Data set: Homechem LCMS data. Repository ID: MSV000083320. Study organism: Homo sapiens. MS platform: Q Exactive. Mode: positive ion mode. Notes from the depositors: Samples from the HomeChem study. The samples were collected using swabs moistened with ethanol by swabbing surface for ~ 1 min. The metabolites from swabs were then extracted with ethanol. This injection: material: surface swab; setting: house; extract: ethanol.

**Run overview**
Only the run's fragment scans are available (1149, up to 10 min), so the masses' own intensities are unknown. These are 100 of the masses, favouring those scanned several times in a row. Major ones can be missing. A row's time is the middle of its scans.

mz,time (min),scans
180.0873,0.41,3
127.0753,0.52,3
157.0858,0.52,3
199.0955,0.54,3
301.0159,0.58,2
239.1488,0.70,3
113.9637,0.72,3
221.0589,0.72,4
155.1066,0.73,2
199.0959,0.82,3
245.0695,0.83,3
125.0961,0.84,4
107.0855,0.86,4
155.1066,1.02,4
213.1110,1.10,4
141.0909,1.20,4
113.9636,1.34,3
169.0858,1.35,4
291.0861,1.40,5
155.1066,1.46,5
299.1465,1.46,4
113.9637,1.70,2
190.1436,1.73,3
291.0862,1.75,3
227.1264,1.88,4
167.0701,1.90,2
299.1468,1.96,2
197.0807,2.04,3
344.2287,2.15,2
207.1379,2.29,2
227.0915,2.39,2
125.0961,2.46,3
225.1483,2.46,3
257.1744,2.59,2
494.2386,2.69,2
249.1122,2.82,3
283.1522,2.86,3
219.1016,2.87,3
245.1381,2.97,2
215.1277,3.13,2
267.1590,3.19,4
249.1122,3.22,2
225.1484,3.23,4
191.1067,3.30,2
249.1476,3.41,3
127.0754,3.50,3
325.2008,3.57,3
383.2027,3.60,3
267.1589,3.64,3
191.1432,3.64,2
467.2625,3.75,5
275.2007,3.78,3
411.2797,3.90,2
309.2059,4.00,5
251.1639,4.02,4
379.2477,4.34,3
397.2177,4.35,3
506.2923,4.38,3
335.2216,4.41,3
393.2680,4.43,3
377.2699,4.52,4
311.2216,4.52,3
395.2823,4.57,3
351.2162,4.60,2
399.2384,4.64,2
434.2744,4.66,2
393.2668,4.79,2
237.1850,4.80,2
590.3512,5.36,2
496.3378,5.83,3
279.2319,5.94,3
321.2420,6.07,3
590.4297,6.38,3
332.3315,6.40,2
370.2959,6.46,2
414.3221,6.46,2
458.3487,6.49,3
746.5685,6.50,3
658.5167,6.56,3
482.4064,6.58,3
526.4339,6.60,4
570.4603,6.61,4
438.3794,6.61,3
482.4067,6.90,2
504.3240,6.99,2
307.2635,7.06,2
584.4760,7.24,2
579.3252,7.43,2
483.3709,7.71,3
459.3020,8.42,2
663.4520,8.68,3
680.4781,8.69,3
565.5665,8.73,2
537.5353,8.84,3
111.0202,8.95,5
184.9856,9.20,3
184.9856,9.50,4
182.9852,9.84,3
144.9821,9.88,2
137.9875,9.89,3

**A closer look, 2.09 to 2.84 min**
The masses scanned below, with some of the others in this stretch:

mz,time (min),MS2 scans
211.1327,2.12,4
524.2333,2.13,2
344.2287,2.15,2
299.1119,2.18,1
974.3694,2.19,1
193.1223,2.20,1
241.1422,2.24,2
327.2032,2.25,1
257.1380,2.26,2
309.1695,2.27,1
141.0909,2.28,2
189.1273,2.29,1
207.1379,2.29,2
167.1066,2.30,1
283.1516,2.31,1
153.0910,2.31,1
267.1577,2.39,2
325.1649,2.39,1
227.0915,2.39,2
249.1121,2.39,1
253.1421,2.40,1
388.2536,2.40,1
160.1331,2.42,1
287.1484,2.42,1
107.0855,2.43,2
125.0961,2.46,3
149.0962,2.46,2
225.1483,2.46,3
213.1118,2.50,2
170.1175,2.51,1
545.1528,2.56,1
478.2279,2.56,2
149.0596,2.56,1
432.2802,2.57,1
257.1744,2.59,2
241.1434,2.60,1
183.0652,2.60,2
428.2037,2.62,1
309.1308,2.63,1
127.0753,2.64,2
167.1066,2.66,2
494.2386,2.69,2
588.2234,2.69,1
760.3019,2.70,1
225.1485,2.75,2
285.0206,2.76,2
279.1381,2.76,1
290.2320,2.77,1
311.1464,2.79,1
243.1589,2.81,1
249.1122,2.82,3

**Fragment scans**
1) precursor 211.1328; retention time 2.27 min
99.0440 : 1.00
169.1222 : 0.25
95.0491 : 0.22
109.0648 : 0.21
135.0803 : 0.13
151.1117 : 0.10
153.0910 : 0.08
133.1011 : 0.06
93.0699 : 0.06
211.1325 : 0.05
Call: The ion is C12H19O3+.
Peaks: 93.0699 = C7H9+ (loss of C5H10O3) | 95.0491 = C6H7O+ (loss of C6H12O2) | 99.0440 = C5H7O2+ (loss of C7H12O) | 109.0648 = C7H9O+ (loss of C5H10O2) | 133.1011 = C10H13+ (loss of C2H6O3) | 135.0803 = C9H11O+ (loss of C3H8O2) | 151.1117 = C10H15O+ (loss of C2H4O2) | 153.0910 = C9H13O2+ (loss of C3H6O) | 169.1222 = C10H17O2+ (loss of C2H2O) | 211.1325 = C12H19O3+ (precursor)

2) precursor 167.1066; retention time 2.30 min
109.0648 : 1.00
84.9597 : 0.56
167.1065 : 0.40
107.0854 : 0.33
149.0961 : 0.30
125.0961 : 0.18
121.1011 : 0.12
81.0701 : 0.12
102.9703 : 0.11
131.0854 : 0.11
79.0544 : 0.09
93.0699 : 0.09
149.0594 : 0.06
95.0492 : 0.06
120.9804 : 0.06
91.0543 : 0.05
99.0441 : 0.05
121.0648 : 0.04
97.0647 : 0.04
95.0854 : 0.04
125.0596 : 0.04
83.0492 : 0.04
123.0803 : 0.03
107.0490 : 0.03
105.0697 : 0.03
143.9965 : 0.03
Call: The ion is C10H15O2+.
Peaks: 79.0544 = C6H7+ (loss of C4H8O2) | 81.0701 = C6H9+ (loss of C4H6O2) | 91.0543 = C7H7+ (loss of C3H8O2) | 93.0699 = C7H9+ (loss of C3H6O2) | 95.0492 = C6H7O+ (loss of C4H8O) | 97.0647 = C6H9O+ (loss of C4H6O) | 99.0441 = C5H7O2+ (loss of C5H8) | 107.0854 = C8H11+ (loss of C2H4O2) | 109.0648 = C7H9O+ (loss of C3H6O) | 121.0648 = C8H9O+ (loss of C2H6O) | 121.1011 = C9H13+ (loss of CH2O2) | 125.0961 = C8H13O+ (loss of C2H2O) | 131.0854 = C10H11+ (loss of 2 H2O) | 149.0961 = C10H13O+ (loss of H2O) | 167.1065 = C10H15O2+ (precursor)

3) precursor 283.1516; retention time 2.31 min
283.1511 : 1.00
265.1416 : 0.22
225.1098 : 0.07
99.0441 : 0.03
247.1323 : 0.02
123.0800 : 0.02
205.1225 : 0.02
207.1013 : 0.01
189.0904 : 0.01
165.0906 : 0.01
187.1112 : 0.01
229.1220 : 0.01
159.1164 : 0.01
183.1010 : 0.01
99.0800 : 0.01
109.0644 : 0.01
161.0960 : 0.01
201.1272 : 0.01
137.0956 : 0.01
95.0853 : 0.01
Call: Ion C13H24NaO5+, likely [M+Na]+ of C13H24O5; structure open.
Peaks: 99.0441 = C5H7O2+ (loss of C8H17NaO3) | 123.0800 = C8H11O+ | 159.1164 = C12H15+ | 165.0906 = C10H13O2+ | 183.1010 = C10H15O3+ | 187.1112 = C13H15O+ | 205.1225 = C13H17O2+ | 225.1098 = C10H18NaO4+ (loss of C3H6O) | 265.1416 = C13H22NaO4+ (loss of H2O) | 283.1511 = C13H24NaO5+ (precursor)

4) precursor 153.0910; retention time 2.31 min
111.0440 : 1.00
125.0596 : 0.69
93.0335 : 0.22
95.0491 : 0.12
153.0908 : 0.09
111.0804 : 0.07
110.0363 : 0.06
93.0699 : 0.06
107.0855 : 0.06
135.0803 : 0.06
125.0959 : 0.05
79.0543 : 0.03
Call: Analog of 2-Methyl-5-(prop-1-en-2-yl)cyclohex-3-enone (C=C(C)C1C=CC(C)C(=O)C1); mass difference +1.9793, +O -CH2. (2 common, 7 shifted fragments) That gives C9H12O2 ([M+H]+).
Peaks: 93.0335 = C6H5O+ (loss of C3H8O) | 93.0699 = C7H9+ (loss of C2H4O2) | 95.0491 = C6H7O+ (loss of C3H6O) | 107.0855 = C8H11+ (loss of CH2O2) | 111.0440 = C6H7O2+ (loss of C3H6) | 111.0804 = C7H11O+ (loss of C2H2O) | 125.0596 = C7H9O2+ (loss of C2H4) | 125.0959 = C8H13O+ (loss of CO) | 135.0803 = C9H11O+ (loss of H2O) | 153.0908 = C9H13O2+ (precursor)

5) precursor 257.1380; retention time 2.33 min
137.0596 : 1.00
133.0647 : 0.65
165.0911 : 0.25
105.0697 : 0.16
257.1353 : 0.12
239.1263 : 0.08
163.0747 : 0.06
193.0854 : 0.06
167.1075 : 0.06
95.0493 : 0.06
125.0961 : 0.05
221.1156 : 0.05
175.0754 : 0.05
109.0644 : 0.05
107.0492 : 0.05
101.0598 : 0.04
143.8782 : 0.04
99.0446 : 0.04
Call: Tentatively 2-[4-(3-Hydroxypropyl)-2-methoxyphenoxy]-1,3-propanediol, COc1cc(CCCO)ccc1OC(CO)CO (C13H20O5, [M+H]+).
Ranked candidates for C13H20O5 [M+H]+: 2-[4-(3-Hydroxypropyl)-2-methoxyphenoxy]-1,3-propanediol, COc1cc(CCCO)ccc1OC(CO)CO: 0.65 | not listed: 0.35
Peaks: 95.0493 = C6H7O+ (loss of C7H14O4) | 101.0598 = C5H9O2+ (loss of C8H12O3) | 105.0697 = C8H9+ (loss of C5H12O5) | 107.0492 = C7H7O+ (loss of C6H14O4) | 109.0644 = C7H9O+ (loss of C6H12O4) | 125.0961 = C8H13O+ (loss of C5H8O4) | 133.0647 = C9H9O+ | 137.0596 = C8H9O2+ (loss of C5H12O3) | 163.0747 = C10H11O2+ | 165.0911 = C10H13O2+ (loss of C3H8O3) | 167.1075 = C10H15O2+ (loss of C3H6O3) | 175.0754 = C11H11O2+ | 193.0854 = C11H13O3+ | 257.1353 = C13H21O5+ (precursor)

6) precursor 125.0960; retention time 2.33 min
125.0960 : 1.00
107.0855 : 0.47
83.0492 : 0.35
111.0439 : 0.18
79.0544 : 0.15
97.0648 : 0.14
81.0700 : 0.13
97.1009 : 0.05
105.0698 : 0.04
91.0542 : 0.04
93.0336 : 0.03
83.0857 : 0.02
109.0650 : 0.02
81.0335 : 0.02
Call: Ion C8H13O+, likely [M+H]+ of C8H12O; structure open.
Ranked candidates for C8H12O [M+H]+: 2,4-dimethylcyclohex-2-en-1-one, CC1=CC(C)CCC1=O: 0.03 | 3,4-dimethylcyclohex-2-en-1-one, CC1=CC(=O)CCC1C: 0.03 | 1-(5-methylcyclopenten-1-yl)ethanone, CC(=O)C1=CCCC1C: 0.03 | 2,3-Dimethyl-2-cyclohexen-1-one, CC1=C(C)C(=O)CCC1: 0.03 | not listed: 0.88
Peaks: 79.0544 = C6H7+ (loss of C2H6O) | 81.0700 = C6H9+ (loss of C2H4O) | 83.0492 = C5H7O+ (loss of C3H6) | 83.0857 = C6H11+ (loss of C2H2O) | 91.0542 = C7H7+ | 97.0648 = C6H9O+ (loss of C2H4) | 97.1009 = C7H13+ (loss of CO) | 107.0855 = C8H11+ (loss of H2O) | 109.0650 = C7H9O+ (loss of CH4) | 125.0960 = C8H13O+ (precursor)

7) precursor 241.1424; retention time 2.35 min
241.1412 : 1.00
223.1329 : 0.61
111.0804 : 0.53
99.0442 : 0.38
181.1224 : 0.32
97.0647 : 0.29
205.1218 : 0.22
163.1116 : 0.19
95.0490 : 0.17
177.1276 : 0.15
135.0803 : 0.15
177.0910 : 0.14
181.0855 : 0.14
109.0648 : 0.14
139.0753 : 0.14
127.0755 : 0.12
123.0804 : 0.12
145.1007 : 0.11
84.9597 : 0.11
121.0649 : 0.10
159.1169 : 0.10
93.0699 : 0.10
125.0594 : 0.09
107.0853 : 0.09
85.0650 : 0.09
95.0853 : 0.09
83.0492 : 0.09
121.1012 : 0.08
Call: Precursor loses H2O to 223.1329, 2 H2O to 205.1218, C2H4O2 to 181.1224, C6H10O4 to 95.0853. By mass alone: 163.1116 C11H15O+, 135.0803 C9H11O+, 127.0755 C7H11O2+, 123.0804 C8H11O+, 121.1012 C9H13+, 121.0649 C8H9O+, 111.0804 C7H11O+, 109.0648 C7H9O+, 107.0853 C8H11+, 99.0442 C5H7O2+, 97.0647 C6H9O+, 95.0853 C7H11+, 95.0490 C6H7O+, 93.0699 C7H9+, 85.0650 C5H9O+, 83.0492 C5H7O+.

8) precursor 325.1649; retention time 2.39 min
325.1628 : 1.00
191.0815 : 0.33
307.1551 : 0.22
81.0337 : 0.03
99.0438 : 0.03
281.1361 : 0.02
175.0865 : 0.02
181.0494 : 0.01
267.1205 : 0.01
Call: Likely metal adduct ion.

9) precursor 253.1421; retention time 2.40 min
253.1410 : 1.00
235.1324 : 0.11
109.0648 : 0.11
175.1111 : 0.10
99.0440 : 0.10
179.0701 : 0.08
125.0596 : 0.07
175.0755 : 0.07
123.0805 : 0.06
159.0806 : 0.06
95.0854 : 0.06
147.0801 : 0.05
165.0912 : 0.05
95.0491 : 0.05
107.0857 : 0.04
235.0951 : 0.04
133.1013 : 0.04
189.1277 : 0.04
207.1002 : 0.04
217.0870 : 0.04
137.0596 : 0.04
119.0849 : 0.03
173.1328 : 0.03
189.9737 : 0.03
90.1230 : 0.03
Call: Precursor loses H2O to 235.1324, C2H6O to 207.1002. By mass alone: 173.1328 C13H17+, 133.1013 C10H13+, 125.0596 C7H9O2+, 123.0805 C8H11O+, 119.0849 C9H11+, 109.0648 C7H9O+, 107.0857 C8H11+, 99.0440 C5H7O2+, 95.0854 C7H11+, 95.0491 C6H7O+.

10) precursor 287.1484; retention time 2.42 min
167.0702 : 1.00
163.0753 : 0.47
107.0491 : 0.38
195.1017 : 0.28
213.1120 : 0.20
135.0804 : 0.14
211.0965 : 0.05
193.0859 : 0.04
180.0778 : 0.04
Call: Tentatively COc1cc(CCCO)cc(OC)c1OC(CO)CO (C14H22O6, [M+H]+).
Ranked candidates for C14H22O6 [M+H]+: COc1cc(CCCO)cc(OC)c1OC(CO)CO: 0.68 | not listed: 0.32
Peaks: 107.0491 = C7H7O+ (loss of C7H16O5) | 135.0804 = C9H11O+ (loss of C5H12O5) | 167.0702 = C9H11O3+ (loss of C5H12O3) | 193.0859 = C11H13O3+ | 195.1017 = C11H15O3+ (loss of C3H8O3) | 211.0965 = C11H15O4+ (loss of C3H8O2) | 213.1120 = C11H17O4+ (loss of C3H6O2)

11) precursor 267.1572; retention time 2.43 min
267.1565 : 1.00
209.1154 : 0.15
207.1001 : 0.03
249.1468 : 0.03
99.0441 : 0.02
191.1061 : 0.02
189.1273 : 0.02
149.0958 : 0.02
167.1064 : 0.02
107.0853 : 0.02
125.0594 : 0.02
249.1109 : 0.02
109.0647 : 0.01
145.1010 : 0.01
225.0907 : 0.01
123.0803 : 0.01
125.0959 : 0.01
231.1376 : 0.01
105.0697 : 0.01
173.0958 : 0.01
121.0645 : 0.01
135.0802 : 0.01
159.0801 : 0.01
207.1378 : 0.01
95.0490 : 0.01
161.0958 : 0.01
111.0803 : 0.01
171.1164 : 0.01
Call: Ion formula probably C13H24NaO4+. This scan alone may not settle the call.
Ranked candidates for C13H24O4 [M+Na]+: 6-(1-hydroxybutyl)-2,2,6-trimethyloxane-3-carboxylic acid, CCCC(O)C1(C)CCC(C(=O)O)C(C)(C)O1: 0.21 | CC(C)C(O)C1(C)CCC(C(=O)O)C(C)(C)O1: 0.07 | not listed: 0.72
Peaks: 95.0490 = C6H7O+ | 99.0441 = C5H7O2+ (loss of C8H17NaO2) | 105.0697 = C8H9+ | 107.0853 = C8H11+ | 109.0647 = C7H9O+ | 111.0803 = C7H11O+ (loss of C6H13NaO3) | 121.0645 = C8H9O+ | 123.0803 = C8H11O+ | 125.0594 = C7H9O2+ | 125.0959 = C8H13O+ (loss of C5H11NaO3) | 135.0802 = C9H11O+ | 145.1010 = C11H13+ | 149.0958 = C10H13O+ | 161.0958 = C11H13O+ | 167.1064 = C10H15O2+ | 171.1164 = C13H15+ | 189.1273 = C13H17O+ | 207.1001 = C10H16NaO3+ (loss of C3H8O) | 207.1378 = C13H19O2+ | 209.1154 = C10H18NaO3+ (loss of C3H6O) | 249.1468 = C13H22NaO3+ (loss of H2O) | 267.1565 = C13H24NaO4+ (precursor)

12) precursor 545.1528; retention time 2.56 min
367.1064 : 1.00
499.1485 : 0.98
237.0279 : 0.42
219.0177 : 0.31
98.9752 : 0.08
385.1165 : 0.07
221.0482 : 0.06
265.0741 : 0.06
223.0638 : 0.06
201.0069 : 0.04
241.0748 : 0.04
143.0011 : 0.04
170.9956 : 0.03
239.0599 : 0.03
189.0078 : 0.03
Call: Precursor loses CH2O2 to 499.1485. Ranked ion formulas (unconfirmed): C25H29N4O6S2+ 0.15.

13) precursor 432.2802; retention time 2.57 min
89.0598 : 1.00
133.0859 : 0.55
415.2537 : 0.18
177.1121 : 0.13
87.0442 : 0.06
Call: [M+NH4]+ of C18H38O10, probably Nonaethylene glycol, OCCOCCOCCOCCOCCOCCOCCOCCOCCO.
Ranked candidates for C18H38O10 [M+NH4]+: Nonaethylene glycol, OCCOCCOCCOCCOCCOCCOCCOCCOCCO: 0.88 | not listed: 0.12
Peaks: 87.0442 = C4H7O2+ | 89.0598 = C4H9O2+ (*CCOCCO) | 133.0859 = C6H13O3+ (*CCOCCOCCO) | 177.1121 = C8H17O4+ (*CCOCCOCCOCCO) | 415.2537 = C18H39O10+ (loss of NH3)

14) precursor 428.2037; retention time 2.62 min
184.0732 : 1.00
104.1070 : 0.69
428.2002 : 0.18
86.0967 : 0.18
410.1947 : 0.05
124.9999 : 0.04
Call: Likely the lipid LPC 9:1;O2 (C17H34NO9P, [M+H]+).
Peaks: 86.0967 = C5H12N+ | 104.1070 = C5H14NO+ | 124.9999 = C2H6O4P+ | 184.0732 = C5H15NO4P+ | 410.1947 = C17H33NO8P+ (loss of H2O) | 428.2002 = C17H35NO9P+ (precursor)

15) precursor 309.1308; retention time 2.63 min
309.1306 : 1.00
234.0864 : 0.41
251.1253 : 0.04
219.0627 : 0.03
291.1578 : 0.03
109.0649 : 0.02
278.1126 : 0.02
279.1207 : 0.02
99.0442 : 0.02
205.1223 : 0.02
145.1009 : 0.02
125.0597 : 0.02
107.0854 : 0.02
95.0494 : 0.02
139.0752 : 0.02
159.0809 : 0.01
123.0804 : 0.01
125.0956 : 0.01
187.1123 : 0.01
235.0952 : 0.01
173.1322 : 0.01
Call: Tentatively COc1cc(CCCO)cc(OC)c1OC(CO)CO (C14H22O6, [M+Na]+).
Ranked candidates for C14H22O6 [M+Na]+: COc1cc(CCCO)cc(OC)c1OC(CO)CO: 0.51 | not listed: 0.49
Peaks: 99.0442 = C5H7O2+ | 109.0649 = C7H9O+ | 125.0597 = C7H9O2+ (loss of C7H13NaO4) | 145.1009 = C11H13+ | 205.1223 = C13H17O2+ | 219.0627 = C10H12NaO4+ (loss of C4H10O2) | 234.0864 = C11H15NaO4+• | 251.1253 = C12H20NaO4+ (loss of C2H2O2) | 279.1207 = C13H20NaO5+ (loss of CH2O) | 309.1306 = C14H22NaO6+ (precursor)

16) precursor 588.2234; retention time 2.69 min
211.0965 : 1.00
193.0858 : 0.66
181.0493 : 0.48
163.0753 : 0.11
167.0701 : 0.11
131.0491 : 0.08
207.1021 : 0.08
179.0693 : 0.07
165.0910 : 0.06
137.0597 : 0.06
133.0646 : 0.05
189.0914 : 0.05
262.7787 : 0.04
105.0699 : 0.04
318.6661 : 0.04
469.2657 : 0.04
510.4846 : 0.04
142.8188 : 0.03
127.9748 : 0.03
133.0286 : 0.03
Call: Ranked ion formulas (unconfirmed): C33H34NO9+ 0.45.

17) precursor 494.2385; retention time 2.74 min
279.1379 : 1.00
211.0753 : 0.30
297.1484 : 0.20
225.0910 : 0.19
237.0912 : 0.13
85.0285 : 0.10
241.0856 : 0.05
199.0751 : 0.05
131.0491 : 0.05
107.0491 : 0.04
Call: Ion C25H36NO9+, likely [M+NH4]+ of C25H32O9; structure open. Much of the strong signal is not assigned to this ion.

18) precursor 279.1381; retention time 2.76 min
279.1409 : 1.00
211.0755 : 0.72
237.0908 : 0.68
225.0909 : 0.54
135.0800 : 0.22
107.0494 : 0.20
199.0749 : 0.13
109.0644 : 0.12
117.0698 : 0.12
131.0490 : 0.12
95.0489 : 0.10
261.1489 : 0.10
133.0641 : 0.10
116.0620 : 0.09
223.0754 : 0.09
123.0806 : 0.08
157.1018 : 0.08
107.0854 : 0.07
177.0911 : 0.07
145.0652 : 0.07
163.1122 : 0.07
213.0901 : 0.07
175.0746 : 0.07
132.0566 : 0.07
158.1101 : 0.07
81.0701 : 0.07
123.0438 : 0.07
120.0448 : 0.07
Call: Precursor loses C3H6 to 237.0908, C4H8 to 223.0754, C5H8 to 211.0755. Ranked ion formulas (unconfirmed): C19H19O2+ 0.89. Under C19H19O2+: fragment formulas: 237.0908 C16H13O2+, 225.0909 C15H13O2+, 223.0754 C15H11O2+, 213.0901 C14H13O2+, 211.0755 C14H11O2+, 199.0749 C13H11O2+, 177.0911 C11H13O2+, 175.0746 C11H11O2+, 163.1122 C11H15O+, 157.1018 C12H13+, 145.0652 C10H9O+, 135.0800 C9H11O+, 133.0641 C9H9O+, 131.0490 C9H7O+, 123.0806 C8H11O+, 123.0438 C7H7O2+, 117.0698 C9H9+, 109.0644 C7H9O+, 107.0854 C8H11+, 107.0494 C7H7O+, 95.0489 C6H7O+, 81.0701 C6H9+.

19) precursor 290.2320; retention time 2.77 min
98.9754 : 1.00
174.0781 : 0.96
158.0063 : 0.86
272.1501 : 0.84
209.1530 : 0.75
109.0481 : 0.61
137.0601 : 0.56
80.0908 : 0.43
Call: Ion formula probably C15H32NO4+. This scan alone may not settle the call.

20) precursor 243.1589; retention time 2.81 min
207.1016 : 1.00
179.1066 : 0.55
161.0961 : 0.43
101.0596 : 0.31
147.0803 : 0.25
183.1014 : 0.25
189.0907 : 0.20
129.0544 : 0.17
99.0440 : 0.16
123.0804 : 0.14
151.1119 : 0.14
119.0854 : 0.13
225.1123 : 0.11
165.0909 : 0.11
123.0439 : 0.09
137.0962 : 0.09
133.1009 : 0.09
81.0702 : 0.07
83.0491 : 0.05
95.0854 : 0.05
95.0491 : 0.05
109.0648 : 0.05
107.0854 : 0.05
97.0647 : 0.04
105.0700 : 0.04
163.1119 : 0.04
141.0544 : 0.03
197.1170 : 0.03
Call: Ion C13H23O4+, likely [M+H]+ of C13H22O4; structure open.
Peaks: 81.0702 = C6H9+ (loss of C7H14O4) | 83.0491 = C5H7O+ (loss of C8H16O3) | 95.0491 = C6H7O+ (loss of C7H16O3) | 95.0854 = C7H11+ (loss of C6H12O4) | 97.0647 = C6H9O+ (loss of C7H14O3) | 99.0440 = C5H7O2+ (loss of C8H16O2) | 101.0596 = C5H9O2+ (loss of C8H14O2) | 107.0854 = C8H11+ (loss of C5H12O4) | 109.0648 = C7H9O+ (loss of C6H14O3) | 119.0854 = C9H11+ | 123.0439 = C7H7O2+ | 123.0804 = C8H11O+ (loss of C5H12O3) | 129.0544 = C6H9O3+ (loss of C7H14O) | 133.1009 = C10H13+ | 137.0962 = C9H13O+ (loss of C4H10O3) | 147.0803 = C10H11O+ | 151.1119 = C10H15O+ (loss of C3H8O3) | 161.0961 = C11H13O+ | 165.0909 = C10H13O2+ | 179.1066 = C11H15O2+ | 183.1014 = C10H15O3+ (loss of C3H8O)

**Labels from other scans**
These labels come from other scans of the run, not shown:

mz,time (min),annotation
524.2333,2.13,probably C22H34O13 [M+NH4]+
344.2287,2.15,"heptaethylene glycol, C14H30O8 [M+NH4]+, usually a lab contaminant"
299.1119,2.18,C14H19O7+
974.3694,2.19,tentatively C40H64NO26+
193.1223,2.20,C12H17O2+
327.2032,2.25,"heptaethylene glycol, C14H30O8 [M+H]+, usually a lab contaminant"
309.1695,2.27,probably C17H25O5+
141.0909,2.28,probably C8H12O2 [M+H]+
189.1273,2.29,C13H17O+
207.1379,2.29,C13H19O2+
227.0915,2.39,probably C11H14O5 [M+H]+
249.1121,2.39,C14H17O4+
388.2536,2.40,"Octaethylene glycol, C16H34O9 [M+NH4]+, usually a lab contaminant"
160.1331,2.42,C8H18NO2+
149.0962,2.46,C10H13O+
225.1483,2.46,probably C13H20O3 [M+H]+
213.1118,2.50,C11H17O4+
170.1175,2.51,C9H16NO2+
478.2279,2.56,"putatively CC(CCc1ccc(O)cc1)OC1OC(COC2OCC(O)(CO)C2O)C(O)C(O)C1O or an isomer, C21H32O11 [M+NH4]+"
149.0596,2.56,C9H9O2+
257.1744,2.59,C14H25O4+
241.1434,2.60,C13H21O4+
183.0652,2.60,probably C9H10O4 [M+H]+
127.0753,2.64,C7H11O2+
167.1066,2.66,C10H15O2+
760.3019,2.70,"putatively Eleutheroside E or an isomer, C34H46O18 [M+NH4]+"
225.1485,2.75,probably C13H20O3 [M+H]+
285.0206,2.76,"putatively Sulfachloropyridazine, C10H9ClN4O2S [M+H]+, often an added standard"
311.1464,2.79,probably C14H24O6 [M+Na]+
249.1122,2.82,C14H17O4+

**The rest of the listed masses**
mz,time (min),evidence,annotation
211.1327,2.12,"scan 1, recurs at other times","C12H19O3+ (perhaps background, or a peak's tail)"
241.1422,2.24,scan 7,unknown
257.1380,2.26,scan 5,"tentatively 2-[4-(3-Hydroxypropyl)-2-methoxyphenoxy]-1,3-propanediol, C13H20O5 [M+H]+"
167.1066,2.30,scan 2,C10H15O2+
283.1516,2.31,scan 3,probably C13H24O5 [M+Na]+
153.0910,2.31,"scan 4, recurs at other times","probably C9H12O2 [M+H]+ (perhaps background, or a peak's tail)"
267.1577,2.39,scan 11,tentatively C13H24NaO4+
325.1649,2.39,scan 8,probably a metal adduct ion
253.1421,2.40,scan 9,unknown
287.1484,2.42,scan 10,"tentatively COc1cc(CCCO)cc(OC)c1OC(CO)CO, C14H22O6 [M+H]+"
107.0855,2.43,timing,probably [M+H-H2O]+ of the molecule that gives 125.0961 (C8H12O)
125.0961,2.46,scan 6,probably C8H12O [M+H]+
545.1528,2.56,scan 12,unknown
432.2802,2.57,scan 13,"likely Nonaethylene glycol, C18H38O10 [M+NH4]+, usually a lab contaminant"
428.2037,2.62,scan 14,"likely LPC 9:1;O2, C17H34NO9P [M+H]+"
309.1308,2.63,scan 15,"tentatively COc1cc(CCCO)cc(OC)c1OC(CO)CO, C14H22O6 [M+Na]+"
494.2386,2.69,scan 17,probably C25H32O9 [M+NH4]+ (the spectrum may be mixed)
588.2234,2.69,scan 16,unknown
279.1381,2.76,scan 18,unknown
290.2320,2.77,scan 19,tentatively C15H32NO4+
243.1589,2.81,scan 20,probably C13H22O4 [M+H]+

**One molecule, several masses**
- At 2.46 min, 2 masses probably come from one molecule, C8H12O: 125.0961 [M+H]+ and 107.0855 [M+H-H2O]+.